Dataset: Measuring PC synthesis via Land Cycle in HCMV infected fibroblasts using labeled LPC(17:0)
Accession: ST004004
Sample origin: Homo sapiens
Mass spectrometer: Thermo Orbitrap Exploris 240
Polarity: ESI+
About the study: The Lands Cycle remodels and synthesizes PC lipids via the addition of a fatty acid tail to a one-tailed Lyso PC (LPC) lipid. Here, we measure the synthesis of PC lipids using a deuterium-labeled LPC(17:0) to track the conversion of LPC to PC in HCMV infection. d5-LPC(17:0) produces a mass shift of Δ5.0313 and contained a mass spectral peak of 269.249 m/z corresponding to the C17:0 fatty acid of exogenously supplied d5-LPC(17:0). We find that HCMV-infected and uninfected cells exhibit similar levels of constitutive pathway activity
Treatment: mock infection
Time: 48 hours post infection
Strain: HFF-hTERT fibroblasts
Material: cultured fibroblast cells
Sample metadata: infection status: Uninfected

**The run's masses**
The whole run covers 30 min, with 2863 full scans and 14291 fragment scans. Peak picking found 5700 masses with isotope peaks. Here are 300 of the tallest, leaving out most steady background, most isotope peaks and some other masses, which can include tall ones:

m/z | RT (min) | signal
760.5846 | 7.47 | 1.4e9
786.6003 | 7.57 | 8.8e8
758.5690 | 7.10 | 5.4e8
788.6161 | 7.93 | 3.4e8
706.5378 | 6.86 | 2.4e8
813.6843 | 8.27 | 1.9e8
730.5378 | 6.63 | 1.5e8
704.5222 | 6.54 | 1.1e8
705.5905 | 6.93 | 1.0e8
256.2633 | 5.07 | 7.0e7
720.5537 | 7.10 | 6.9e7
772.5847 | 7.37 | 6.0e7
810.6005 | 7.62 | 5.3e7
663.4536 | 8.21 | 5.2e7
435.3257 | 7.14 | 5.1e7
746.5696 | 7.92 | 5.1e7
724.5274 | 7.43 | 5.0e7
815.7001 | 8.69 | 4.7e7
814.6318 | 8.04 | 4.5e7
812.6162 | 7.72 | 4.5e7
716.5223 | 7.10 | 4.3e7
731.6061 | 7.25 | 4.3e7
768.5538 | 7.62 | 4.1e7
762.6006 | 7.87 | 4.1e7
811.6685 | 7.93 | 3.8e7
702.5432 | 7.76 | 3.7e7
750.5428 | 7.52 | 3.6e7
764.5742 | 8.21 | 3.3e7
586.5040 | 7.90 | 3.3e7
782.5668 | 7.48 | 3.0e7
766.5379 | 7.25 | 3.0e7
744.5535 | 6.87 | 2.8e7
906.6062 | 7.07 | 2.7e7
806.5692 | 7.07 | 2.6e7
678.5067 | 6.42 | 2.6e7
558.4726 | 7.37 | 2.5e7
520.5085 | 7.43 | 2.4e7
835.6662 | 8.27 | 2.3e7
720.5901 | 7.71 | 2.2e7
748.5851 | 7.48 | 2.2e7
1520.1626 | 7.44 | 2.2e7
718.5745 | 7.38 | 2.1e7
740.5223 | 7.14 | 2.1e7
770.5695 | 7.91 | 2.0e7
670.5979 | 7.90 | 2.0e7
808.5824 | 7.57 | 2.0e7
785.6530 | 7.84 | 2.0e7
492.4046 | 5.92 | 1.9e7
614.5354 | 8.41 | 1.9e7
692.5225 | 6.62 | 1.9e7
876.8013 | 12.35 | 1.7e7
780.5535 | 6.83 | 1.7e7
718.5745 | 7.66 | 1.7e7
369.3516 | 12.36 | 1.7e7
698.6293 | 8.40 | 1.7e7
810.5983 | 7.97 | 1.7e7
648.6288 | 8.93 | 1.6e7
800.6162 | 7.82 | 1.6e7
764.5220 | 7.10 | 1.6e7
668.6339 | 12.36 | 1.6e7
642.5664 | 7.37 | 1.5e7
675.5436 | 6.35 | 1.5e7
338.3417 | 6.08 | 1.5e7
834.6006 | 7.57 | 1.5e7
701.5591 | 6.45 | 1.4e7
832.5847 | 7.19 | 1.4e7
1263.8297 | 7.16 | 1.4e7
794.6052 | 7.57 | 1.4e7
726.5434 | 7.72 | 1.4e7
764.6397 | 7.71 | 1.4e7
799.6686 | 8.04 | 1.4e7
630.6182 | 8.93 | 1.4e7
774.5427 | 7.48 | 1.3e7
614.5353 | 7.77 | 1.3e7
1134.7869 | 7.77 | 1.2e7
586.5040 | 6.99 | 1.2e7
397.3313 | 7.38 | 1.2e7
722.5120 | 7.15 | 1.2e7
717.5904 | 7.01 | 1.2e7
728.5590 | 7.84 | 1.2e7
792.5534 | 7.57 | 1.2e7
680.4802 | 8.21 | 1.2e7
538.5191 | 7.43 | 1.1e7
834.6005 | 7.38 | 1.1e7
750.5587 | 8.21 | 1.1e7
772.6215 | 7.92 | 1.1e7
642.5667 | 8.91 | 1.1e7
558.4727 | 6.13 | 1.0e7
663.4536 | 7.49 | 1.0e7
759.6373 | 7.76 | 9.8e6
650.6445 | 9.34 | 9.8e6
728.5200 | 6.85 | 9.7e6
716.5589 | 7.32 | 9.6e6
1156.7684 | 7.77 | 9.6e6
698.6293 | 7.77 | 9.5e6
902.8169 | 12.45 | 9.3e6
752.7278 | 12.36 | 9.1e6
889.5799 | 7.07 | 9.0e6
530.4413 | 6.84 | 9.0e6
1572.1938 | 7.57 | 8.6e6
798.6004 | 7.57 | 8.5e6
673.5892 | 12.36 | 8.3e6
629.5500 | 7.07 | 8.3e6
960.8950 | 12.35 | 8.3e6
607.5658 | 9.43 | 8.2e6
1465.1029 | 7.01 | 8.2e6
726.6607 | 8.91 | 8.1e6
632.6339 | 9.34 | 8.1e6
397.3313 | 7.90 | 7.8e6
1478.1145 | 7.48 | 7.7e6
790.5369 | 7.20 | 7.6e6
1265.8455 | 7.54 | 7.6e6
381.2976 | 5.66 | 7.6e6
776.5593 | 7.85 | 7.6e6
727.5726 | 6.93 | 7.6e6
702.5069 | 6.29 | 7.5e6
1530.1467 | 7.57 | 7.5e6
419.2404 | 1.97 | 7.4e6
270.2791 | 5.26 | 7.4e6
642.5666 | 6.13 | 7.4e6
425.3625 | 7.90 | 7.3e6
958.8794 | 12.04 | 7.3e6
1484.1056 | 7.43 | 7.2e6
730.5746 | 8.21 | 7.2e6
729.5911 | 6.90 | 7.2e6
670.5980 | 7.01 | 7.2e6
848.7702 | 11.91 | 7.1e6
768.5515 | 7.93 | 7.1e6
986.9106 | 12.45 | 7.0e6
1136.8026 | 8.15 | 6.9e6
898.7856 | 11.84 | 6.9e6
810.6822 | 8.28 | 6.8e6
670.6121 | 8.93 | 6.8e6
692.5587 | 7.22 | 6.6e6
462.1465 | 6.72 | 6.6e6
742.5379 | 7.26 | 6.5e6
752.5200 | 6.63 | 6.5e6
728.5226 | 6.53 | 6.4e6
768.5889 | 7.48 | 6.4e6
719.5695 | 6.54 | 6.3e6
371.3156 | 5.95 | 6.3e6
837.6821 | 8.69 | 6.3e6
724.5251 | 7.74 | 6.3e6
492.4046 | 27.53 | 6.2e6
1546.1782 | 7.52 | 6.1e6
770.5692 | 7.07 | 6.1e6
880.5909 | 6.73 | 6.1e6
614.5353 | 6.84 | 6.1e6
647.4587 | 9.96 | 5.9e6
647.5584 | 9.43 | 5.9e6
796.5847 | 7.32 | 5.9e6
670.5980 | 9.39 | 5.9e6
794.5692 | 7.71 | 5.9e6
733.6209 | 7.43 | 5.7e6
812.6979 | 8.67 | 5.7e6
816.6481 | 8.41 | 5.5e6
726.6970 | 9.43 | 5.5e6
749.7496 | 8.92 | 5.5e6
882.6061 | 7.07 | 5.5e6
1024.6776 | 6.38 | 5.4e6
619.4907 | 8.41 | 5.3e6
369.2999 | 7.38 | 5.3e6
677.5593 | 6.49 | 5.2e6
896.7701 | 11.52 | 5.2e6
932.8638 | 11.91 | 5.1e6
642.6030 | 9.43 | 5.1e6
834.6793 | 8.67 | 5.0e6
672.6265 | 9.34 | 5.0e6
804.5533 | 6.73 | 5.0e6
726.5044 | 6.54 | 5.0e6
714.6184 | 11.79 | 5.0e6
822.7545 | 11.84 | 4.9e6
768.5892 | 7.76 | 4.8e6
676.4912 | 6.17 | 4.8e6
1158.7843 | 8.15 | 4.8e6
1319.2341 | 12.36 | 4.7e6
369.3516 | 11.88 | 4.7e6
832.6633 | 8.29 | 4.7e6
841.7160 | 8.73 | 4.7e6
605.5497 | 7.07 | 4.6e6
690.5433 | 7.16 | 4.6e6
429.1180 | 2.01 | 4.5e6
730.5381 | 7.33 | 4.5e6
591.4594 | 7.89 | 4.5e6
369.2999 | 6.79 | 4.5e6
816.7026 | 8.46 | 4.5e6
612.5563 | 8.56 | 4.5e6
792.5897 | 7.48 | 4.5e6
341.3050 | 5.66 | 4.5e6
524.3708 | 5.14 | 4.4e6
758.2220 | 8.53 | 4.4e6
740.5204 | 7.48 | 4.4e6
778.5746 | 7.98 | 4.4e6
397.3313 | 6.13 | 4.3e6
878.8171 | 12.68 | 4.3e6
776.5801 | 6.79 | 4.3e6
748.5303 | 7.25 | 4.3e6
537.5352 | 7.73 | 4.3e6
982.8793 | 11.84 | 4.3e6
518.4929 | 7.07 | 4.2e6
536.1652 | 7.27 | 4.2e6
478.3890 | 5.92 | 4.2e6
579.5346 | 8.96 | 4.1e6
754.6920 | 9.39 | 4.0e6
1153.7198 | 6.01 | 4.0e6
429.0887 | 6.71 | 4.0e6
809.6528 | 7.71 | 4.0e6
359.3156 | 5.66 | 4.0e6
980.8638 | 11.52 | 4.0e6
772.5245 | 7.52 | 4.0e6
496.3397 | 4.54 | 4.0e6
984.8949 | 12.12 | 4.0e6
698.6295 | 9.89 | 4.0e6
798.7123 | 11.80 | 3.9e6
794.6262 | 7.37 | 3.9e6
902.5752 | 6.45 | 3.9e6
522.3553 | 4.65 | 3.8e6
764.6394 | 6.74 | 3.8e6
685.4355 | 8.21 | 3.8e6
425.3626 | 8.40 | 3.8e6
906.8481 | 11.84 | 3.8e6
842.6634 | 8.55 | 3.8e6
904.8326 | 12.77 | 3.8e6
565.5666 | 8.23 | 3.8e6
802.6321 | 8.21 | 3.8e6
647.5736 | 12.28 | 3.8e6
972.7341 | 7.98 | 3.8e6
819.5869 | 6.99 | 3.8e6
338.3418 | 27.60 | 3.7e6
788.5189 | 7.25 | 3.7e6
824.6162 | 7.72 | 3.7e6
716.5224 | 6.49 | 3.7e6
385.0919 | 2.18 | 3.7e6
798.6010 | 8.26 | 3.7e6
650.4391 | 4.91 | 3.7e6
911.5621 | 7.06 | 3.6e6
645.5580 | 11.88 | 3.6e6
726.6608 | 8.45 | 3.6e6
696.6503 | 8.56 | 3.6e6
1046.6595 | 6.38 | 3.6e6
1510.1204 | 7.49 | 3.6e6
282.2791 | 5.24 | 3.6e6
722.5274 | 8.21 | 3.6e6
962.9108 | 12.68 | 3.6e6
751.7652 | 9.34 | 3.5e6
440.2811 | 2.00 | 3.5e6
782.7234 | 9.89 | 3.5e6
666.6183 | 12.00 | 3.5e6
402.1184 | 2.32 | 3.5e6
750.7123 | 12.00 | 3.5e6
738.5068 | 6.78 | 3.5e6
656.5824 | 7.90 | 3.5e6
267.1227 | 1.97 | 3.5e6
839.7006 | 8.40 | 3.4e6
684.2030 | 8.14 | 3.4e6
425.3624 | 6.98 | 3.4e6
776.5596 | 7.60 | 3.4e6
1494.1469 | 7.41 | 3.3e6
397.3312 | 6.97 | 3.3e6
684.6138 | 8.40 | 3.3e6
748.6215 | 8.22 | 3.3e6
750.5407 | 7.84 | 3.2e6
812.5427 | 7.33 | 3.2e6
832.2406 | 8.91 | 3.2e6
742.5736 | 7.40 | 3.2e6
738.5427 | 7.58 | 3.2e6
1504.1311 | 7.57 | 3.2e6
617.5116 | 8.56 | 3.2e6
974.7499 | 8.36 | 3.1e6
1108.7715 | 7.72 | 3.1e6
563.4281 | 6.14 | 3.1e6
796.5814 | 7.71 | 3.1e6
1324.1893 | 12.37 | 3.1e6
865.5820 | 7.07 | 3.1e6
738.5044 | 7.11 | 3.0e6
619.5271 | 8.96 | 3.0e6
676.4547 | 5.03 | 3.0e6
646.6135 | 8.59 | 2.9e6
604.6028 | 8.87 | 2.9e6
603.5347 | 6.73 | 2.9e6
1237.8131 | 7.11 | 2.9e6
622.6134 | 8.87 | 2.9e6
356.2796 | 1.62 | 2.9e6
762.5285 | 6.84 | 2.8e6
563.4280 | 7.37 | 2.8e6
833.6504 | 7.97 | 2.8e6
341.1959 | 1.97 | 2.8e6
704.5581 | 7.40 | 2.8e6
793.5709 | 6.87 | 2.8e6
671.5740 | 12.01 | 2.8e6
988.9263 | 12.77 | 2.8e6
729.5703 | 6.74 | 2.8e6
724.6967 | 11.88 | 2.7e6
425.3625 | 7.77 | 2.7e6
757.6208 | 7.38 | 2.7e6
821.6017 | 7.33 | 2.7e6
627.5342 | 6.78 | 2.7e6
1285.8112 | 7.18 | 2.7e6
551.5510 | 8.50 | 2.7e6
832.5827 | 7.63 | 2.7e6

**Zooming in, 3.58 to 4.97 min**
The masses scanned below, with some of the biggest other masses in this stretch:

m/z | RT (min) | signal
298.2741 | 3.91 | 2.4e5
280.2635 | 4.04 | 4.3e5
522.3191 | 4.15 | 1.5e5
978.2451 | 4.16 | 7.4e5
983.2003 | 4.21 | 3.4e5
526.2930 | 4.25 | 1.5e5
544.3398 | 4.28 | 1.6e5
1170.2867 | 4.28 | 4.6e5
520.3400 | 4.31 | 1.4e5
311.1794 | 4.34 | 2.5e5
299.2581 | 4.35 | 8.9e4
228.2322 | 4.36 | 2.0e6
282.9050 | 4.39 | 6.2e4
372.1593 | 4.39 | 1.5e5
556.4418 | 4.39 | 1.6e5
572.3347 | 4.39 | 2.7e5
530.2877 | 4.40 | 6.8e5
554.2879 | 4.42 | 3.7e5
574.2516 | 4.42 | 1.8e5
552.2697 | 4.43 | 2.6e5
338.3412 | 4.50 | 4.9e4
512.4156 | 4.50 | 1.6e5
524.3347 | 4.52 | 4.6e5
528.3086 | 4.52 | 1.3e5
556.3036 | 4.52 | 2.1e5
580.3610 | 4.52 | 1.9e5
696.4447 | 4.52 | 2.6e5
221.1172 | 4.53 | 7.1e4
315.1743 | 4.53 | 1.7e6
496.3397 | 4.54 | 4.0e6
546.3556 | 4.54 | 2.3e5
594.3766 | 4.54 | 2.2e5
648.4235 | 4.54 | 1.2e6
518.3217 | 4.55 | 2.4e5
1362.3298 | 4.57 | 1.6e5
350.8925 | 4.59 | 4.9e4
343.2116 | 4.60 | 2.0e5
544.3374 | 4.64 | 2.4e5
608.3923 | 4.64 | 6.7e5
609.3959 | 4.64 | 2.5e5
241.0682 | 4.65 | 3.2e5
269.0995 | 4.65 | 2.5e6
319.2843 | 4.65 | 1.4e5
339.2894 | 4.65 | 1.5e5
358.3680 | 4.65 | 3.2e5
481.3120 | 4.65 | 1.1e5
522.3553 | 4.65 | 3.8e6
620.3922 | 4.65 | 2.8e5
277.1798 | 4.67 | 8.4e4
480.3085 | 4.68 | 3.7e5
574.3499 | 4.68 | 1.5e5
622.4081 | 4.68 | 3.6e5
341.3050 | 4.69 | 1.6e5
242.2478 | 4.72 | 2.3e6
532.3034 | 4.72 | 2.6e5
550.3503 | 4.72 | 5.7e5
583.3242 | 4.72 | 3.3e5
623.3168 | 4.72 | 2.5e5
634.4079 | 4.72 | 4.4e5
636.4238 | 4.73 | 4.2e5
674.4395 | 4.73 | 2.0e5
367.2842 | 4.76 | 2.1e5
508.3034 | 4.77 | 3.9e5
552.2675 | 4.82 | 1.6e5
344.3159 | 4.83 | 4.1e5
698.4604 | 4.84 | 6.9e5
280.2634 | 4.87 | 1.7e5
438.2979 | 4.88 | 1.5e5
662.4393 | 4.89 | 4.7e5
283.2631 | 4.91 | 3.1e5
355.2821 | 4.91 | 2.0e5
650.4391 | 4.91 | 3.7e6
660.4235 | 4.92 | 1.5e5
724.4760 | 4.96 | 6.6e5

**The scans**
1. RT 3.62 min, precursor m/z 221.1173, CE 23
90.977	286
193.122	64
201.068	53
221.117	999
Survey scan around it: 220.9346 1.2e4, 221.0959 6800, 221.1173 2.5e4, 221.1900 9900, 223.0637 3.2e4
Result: Best ion formula, uncertain: C13H17O3+. Possibly formed in the source. The spectrum may be mixed.

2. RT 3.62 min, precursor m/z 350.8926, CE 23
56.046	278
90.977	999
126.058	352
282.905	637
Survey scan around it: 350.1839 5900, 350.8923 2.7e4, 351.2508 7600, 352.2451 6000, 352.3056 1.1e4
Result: Reads as inorganic or metal-containing ion.

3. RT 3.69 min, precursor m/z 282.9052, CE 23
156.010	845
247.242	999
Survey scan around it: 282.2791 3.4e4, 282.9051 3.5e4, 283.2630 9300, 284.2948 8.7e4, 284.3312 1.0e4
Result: Best ion formula, uncertain: C8H5KO3PS2+. A better scan would help confirm this. The spectrum may be mixed.

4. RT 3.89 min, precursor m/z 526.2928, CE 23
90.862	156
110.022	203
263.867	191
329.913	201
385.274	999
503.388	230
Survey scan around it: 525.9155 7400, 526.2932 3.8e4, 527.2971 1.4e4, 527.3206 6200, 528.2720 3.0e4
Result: [M+H]+ of LPE 22:6, C27H44NO7P (rule-based lipid annotation).
Peaks:
- 385.274 = C25H37O3+

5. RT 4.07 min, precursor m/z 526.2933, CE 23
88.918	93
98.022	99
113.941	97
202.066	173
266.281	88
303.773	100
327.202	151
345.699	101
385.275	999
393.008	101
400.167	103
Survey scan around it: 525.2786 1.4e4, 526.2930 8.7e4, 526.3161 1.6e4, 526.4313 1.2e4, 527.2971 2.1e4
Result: [M+H]+ of LPE 22:6, C27H44NO7P (rule-based lipid annotation).
Peaks:
- 202.066 = C15H8N+

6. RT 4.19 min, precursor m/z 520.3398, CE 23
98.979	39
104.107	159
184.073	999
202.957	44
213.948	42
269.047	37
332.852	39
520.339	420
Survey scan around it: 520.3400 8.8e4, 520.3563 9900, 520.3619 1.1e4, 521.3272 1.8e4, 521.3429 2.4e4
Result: Level 3: LPC 18:2 | C26H50NO7P | [M+H]+.
Peaks:
- 520.339 = C26H51NO7P+ (precursor)
- 184.073 = C5H15NO4P+
- 104.107 = C5H14NO+

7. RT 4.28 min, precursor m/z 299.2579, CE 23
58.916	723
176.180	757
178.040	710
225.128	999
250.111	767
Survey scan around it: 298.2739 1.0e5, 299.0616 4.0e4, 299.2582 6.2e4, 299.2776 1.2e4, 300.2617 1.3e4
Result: Best ion formula, uncertain: C18H35O3+. Another ion of the same compound would help confirm this.

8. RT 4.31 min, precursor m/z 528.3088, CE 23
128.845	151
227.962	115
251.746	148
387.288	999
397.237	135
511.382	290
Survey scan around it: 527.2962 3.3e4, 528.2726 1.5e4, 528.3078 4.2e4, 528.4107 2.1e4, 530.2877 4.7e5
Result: Fragments are those of a lysophosphatidylethanolamine. Mass fits LPE 22:5, C27H46NO7P, as [M+H]+. The chain is known only by its carbons and double bonds.
Peaks:
- 397.237 = C25H33O4+
- 387.288 = C25H39O3+

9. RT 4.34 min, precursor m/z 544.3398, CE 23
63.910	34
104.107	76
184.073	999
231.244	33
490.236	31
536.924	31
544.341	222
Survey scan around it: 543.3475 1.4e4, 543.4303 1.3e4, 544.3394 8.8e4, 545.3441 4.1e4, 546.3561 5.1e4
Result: Level 3: LPC 20:4 | C28H50NO7P | [M+H]+.
Peaks:
- 544.341 = C28H51NO7P+ (precursor)
- 184.073 = C5H15NO4P+
- 104.107 = C5H14NO+

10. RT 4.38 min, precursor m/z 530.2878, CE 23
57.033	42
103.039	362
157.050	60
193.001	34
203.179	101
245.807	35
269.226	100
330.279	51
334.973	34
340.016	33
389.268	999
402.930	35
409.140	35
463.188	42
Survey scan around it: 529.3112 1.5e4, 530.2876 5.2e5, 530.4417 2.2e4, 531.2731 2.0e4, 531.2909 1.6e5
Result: Ion formula C26H45NO8P+; adduct and structure open. Class: Glycerophospholipids.
Peaks:
- 389.268 = C24H37O4+
- 330.279 = C22H36NO+
- 269.226 = C20H29+
- 203.179 = C15H23+
- 157.050 = C7H9O4+
- 103.039 = C4H7O3+
- 57.033 = C3H5O+

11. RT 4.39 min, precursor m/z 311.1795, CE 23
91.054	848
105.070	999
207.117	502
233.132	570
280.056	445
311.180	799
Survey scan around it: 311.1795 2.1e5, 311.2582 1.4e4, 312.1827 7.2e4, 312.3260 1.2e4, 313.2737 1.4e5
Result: Best ion formula, uncertain: C24H23+.
Peaks:
- 311.180 = C24H23+ (precursor)
- 233.132 = C18H17+ (loss of C6H6)
- 207.117 = C16H15+
- 105.070 = C8H9+
- 91.054 = C7H7+

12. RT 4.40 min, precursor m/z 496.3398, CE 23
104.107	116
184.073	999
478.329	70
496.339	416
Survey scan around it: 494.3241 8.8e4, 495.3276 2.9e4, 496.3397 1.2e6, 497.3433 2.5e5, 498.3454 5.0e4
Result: Ion formula C24H51NO7P+; adduct and structure open. Class: Glycerophospholipids.
Peaks:
- 496.339 = C24H51NO7P+ (precursor)
- 478.329 = C24H49NO6P+ (loss of H2O)
- 184.073 = C5H15NO4P+
- 104.107 = C5H14NO+

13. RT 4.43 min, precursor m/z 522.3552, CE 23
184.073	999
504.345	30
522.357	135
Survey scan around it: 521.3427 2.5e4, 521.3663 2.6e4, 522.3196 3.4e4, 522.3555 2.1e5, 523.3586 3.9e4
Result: Ion formula C26H53NO7P+; adduct and structure open. Class: Glycerophospholipids.
Peaks:
- 522.357 = C26H53NO7P+ (precursor)
- 184.073 = C5H15NO4P+

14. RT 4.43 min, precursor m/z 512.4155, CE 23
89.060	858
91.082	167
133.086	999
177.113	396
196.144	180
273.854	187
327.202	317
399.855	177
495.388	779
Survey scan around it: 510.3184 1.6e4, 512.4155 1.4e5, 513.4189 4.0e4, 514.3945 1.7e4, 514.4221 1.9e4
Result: C26H58NO8+; most likely C26H54O8 as [M+NH4]+. No structure assigned. Class: Organooxygen compounds.
Peaks:
- 495.388 = C26H55O8+ (loss of NH3)
- 327.202 = C14H31O8+
- 177.113 = C8H17O4+
- 133.086 = C6H13O3+
- 89.060 = C4H9O2+

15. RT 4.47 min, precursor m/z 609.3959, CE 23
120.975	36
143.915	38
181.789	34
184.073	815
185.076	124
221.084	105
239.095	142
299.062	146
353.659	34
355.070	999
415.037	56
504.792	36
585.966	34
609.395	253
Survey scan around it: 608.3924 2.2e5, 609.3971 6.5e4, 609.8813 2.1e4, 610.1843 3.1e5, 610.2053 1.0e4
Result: Reads as siloxane background ion.

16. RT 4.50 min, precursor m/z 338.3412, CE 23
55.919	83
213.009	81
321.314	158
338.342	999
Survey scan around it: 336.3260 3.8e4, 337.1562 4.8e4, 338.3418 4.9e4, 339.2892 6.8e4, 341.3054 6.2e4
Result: Best ion formula, uncertain: C22H44NO+.

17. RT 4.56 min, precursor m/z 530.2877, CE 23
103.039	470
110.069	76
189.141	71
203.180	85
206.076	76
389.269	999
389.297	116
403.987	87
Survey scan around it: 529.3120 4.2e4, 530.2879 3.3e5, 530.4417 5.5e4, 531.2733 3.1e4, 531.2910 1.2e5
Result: Ion formula C26H45NO8P+; adduct and structure open. Class: Glycerophospholipids.
Peaks:
- 389.269 = C24H37O4+
- 203.180 = C15H23+
- 103.039 = C4H7O3+

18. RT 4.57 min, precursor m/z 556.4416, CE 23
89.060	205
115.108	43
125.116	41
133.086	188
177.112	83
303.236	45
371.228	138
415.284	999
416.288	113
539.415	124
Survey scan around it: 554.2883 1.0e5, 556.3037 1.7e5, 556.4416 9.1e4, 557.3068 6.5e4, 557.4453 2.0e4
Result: Ion formula C28H62NO9+; adduct and structure open. Much of the strong signal is not assigned to this ion. The spectrum may be mixed.

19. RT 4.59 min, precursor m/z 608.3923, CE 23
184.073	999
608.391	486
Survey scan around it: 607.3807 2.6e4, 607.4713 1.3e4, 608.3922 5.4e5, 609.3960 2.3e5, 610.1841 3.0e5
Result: Ion formula C30H59NO9P+; adduct and structure open. Class: Glycerophospholipids.
Peaks:
- 608.391 = C30H59NO9P+ (precursor)
- 184.073 = C5H15NO4P+

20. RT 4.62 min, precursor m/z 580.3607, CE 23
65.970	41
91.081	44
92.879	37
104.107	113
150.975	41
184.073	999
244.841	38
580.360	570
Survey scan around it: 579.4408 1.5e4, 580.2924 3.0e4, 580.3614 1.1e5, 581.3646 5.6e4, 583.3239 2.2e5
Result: Best ion formula, uncertain: C28H55NO9P+. A better scan would help confirm this.
Peaks:
- 580.360 = C28H55NO9P+ (precursor)
- 184.073 = C5H15NO4P+
- 104.107 = C5H14NO+

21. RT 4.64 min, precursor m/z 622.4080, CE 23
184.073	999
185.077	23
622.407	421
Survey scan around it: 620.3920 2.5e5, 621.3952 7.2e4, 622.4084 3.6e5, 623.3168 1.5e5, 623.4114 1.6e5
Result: Ion formula C31H61NO9P+; adduct and structure open. Class: Glycerophospholipids.
Peaks:
- 622.407 = C31H61NO9P+ (precursor)
- 184.073 = C5H15NO4P+

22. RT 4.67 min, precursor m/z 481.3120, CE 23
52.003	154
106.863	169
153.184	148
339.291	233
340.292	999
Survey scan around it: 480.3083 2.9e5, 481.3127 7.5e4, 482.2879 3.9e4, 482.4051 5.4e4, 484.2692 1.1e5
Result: Ion formula C23H47NO7P+; adduct and structure open. What was isolated is the M+1 isotope of that ion.

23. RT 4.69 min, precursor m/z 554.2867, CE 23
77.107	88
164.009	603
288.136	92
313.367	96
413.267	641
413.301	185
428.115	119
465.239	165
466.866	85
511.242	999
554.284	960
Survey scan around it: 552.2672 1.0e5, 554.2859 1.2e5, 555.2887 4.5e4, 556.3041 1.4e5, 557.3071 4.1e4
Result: C26H46NNaO8P+; most likely C26H46NO8P as [M+Na]+. No structure assigned.
Peaks:
- 554.284 = C26H46NNaO8P+ (precursor)
- 511.242 = C24H41NaO8P+ (loss of C2H5N)
- 465.239 = C25H38O6P+
- 164.009 = C2H8NNaO4P+

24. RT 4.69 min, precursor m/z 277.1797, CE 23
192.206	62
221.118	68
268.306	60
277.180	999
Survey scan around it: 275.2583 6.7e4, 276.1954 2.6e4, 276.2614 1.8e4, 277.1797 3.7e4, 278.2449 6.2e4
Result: Best ion formula, uncertain: C17H25O3+.

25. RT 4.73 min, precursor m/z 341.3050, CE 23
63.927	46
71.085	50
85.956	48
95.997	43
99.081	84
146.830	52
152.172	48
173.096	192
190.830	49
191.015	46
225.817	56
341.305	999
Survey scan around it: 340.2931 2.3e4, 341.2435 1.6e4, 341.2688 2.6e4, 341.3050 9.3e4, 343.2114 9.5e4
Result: Best ion formula, uncertain: C21H41O3+.

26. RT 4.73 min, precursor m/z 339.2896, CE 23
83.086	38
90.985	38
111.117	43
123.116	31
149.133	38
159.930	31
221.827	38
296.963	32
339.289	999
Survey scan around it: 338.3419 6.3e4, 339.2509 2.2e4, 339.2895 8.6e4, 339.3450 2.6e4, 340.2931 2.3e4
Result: Best ion formula, uncertain: C21H39O3+.
Peaks:
- 339.289 = C21H39O3+ (precursor)
- 149.133 = C11H17+
- 123.116 = C9H15+
- 111.117 = C8H15+
- 83.086 = C6H11+

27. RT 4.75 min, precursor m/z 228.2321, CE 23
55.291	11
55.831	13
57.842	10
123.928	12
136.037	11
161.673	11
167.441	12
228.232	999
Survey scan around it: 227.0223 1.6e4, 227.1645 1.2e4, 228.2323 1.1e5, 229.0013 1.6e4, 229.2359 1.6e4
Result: Best ion formula, uncertain: C14H30NO+. A better scan would help confirm this.

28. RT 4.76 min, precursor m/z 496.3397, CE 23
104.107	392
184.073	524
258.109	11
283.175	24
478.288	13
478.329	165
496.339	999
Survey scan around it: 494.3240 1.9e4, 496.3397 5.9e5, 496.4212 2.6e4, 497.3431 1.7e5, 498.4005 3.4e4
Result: LPC 16:0, C24H50NO7P, [M+H]+; lysophosphatidylcholine by its class-specific fragments.
Peaks:
- 496.339 = C24H51NO7P+ (precursor)
- 478.329 = C24H49NO6P+ (loss of H2O)
- 184.073 = C5H15NO4P+
- 104.107 = C5H14NO+

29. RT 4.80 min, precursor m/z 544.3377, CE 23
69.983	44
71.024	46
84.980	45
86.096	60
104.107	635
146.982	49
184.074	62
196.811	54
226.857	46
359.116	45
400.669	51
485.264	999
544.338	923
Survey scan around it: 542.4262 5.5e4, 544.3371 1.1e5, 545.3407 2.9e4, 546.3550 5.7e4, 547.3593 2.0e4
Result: C26H52NNaO7P+; most likely C26H52NO7P as [M+Na]+. No structure assigned.
Peaks:
- 544.338 = C26H52NNaO7P+ (precursor)
- 485.264 = C23H43NaO7P+ (loss of C3H9N)
- 146.982 = C2H5NaO4P+
- 104.107 = C5H14NO+
- 86.096 = C5H12N+

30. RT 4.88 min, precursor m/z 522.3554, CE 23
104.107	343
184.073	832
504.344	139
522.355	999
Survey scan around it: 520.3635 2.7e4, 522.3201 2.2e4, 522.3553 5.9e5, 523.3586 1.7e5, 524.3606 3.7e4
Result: Comes out with scan 29, and the two masses fit one molecule, C26H52NO7P, as [M+Na]+ there and [M+H]+ here. Fragments are those of a lysophosphatidylcholine. Mass fits LPC 18:1, C26H52NO7P, as [M+H]+.
Peaks:
- 522.355 = C26H53NO7P+ (precursor)
- 504.344 = C26H51NO6P+ (loss of H2O)
- 184.073 = C5H15NO4P+
- 104.107 = C5H14NO+

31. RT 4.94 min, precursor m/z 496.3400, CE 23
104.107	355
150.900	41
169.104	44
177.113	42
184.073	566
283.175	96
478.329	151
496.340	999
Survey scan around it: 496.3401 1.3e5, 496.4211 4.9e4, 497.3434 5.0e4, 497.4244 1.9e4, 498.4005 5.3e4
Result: LPC 16:0, C24H50NO7P, [M+H]+; lysophosphatidylcholine by its class-specific fragments.
Peaks:
- 496.340 = C24H51NO7P+ (precursor)
- 478.329 = C24H49NO6P+ (loss of H2O)
- 184.073 = C5H15NO4P+
- 104.107 = C5H14NO+

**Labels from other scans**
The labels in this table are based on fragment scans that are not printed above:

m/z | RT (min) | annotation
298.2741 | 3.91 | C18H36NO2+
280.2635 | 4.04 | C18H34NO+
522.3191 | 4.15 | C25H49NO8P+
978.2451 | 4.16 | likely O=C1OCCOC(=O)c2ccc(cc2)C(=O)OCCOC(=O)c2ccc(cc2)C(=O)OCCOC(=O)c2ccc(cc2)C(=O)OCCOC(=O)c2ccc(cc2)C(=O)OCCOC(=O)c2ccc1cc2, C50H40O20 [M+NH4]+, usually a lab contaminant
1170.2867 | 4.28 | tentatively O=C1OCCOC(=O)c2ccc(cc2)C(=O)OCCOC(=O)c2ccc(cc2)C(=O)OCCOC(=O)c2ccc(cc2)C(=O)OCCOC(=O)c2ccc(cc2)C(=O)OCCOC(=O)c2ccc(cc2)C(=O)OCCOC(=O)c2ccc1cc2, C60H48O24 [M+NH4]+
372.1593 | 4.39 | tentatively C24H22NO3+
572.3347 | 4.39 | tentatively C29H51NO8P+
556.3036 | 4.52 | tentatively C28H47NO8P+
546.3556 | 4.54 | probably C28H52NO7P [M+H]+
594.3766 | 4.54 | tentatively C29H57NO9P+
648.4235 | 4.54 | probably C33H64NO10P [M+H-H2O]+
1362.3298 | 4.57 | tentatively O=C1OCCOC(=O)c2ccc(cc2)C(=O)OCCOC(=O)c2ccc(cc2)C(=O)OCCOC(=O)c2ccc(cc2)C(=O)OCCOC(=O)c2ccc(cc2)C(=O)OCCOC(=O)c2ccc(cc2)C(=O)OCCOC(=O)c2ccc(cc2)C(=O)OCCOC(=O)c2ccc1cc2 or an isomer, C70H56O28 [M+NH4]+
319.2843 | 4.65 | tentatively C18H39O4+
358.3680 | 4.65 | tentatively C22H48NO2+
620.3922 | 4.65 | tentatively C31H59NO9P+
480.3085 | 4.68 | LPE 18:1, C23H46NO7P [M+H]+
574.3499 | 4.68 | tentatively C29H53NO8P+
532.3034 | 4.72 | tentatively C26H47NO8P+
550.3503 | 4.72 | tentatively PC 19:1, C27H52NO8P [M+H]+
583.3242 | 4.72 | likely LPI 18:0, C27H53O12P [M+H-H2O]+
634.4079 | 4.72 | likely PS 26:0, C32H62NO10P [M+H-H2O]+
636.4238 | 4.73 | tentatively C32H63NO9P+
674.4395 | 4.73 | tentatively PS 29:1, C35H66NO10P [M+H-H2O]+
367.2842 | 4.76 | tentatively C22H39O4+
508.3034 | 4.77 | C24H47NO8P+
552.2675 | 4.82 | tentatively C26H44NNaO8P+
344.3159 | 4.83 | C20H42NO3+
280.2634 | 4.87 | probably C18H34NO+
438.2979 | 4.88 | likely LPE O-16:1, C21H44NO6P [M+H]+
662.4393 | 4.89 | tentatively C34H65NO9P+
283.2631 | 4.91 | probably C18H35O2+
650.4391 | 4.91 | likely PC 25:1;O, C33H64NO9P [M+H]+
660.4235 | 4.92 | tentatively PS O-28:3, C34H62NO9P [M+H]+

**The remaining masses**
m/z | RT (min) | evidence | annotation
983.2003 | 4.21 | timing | probably [M+Na]+ of the molecule that gives 978.2451 (C50H40O20), usually a lab contaminant
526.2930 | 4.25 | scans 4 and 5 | LPE 22:6, C27H44NO7P [M+H]+
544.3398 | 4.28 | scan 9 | LPC 20:4, C28H50NO7P [M+H]+
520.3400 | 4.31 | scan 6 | LPC 18:2, C26H50NO7P [M+H]+
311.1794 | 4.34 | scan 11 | tentatively C24H23+
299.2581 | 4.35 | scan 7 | tentatively C18H35O3+
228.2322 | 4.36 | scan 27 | tentatively C14H30NO+
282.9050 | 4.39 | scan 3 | tentatively C8H5KO3PS2+ (the spectrum may be mixed)
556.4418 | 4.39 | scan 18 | probably C28H62NO9+ (the spectrum may be mixed)
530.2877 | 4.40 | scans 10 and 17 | C26H45NO8P+, which with 552.2697 and 574.2516 fits [M+H]+ of C26H44NO8P
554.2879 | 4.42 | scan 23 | probably C26H46NO8P [M+Na]+
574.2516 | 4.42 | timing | probably [M+2Na-H]+ of the molecule that gives 530.2877 (C26H44NO8P)
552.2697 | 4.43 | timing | probably [M+Na]+ of the molecule that gives 530.2877 (C26H44NO8P)
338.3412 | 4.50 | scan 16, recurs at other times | tentatively C22H44NO+ (perhaps background, or a peak's tail)
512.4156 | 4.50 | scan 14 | probably C26H54O8 [M+NH4]+
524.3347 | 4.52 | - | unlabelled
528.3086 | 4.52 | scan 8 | LPE 22:5, C27H46NO7P [M+H]+
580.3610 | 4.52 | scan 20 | tentatively C28H55NO9P+
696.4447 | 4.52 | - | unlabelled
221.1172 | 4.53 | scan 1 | tentatively C13H17O3+ (the spectrum may be mixed)
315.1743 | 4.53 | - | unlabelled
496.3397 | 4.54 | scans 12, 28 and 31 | LPC 16:0, C24H50NO7P [M+H]+
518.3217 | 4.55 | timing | probably [M+Na]+ of the molecule that gives 496.3397 (LPC 16:0)
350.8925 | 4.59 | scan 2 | probably an inorganic or metal-containing ion
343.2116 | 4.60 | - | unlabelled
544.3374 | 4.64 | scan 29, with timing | probably [M+Na]+ of the molecule that gives 522.3553 (LPC 18:1)
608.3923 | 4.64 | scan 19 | C30H59NO9P+
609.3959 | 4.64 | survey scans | probably an isotope peak of 608.3923
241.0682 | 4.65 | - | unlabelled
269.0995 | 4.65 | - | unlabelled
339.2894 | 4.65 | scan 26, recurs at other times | tentatively C21H39O3+ (perhaps background, or a peak's tail)
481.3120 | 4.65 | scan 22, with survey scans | probably an isotope peak of 480.3085
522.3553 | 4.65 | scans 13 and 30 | LPC 18:1, C26H52NO7P [M+H]+
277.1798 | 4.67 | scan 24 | tentatively C17H25O3+
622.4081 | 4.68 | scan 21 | C31H61NO9P+
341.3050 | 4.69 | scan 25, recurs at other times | tentatively C21H41O3+ (perhaps background, or a peak's tail)
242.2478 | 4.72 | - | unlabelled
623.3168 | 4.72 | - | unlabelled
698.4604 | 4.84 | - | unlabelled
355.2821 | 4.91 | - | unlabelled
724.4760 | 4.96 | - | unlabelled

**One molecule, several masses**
- At 4.16 min, 2 masses probably come from one molecule, likely O=C1OCCOC(=O)c2ccc(cc2)C(=O)OCCOC(=O)c2ccc(cc2)C(=O)OCCOC(=O)c2ccc(cc2)C(=O)OCCOC(=O)c2ccc(cc2)C(=O)OCCOC(=O)c2ccc1cc2 (C50H40O20), usually a lab contaminant: 978.2451 [M+NH4]+ and 983.2003 [M+Na]+.
- At 4.40 min, 3 masses probably come from one molecule, C26H44NO8P: 530.2877 [M+H]+, 552.2697 [M+Na]+ and 574.2516 [M+2Na-H]+.
- At 4.54 min, 2 masses probably come from one molecule, LPC 16:0 (C24H50NO7P): 496.3397 [M+H]+ and 518.3217 [M+Na]+.
- At 4.65 min, 2 masses probably come from one molecule, LPC 18:1 (C26H52NO7P): 522.3553 [M+H]+ and 544.3374 [M+Na]+.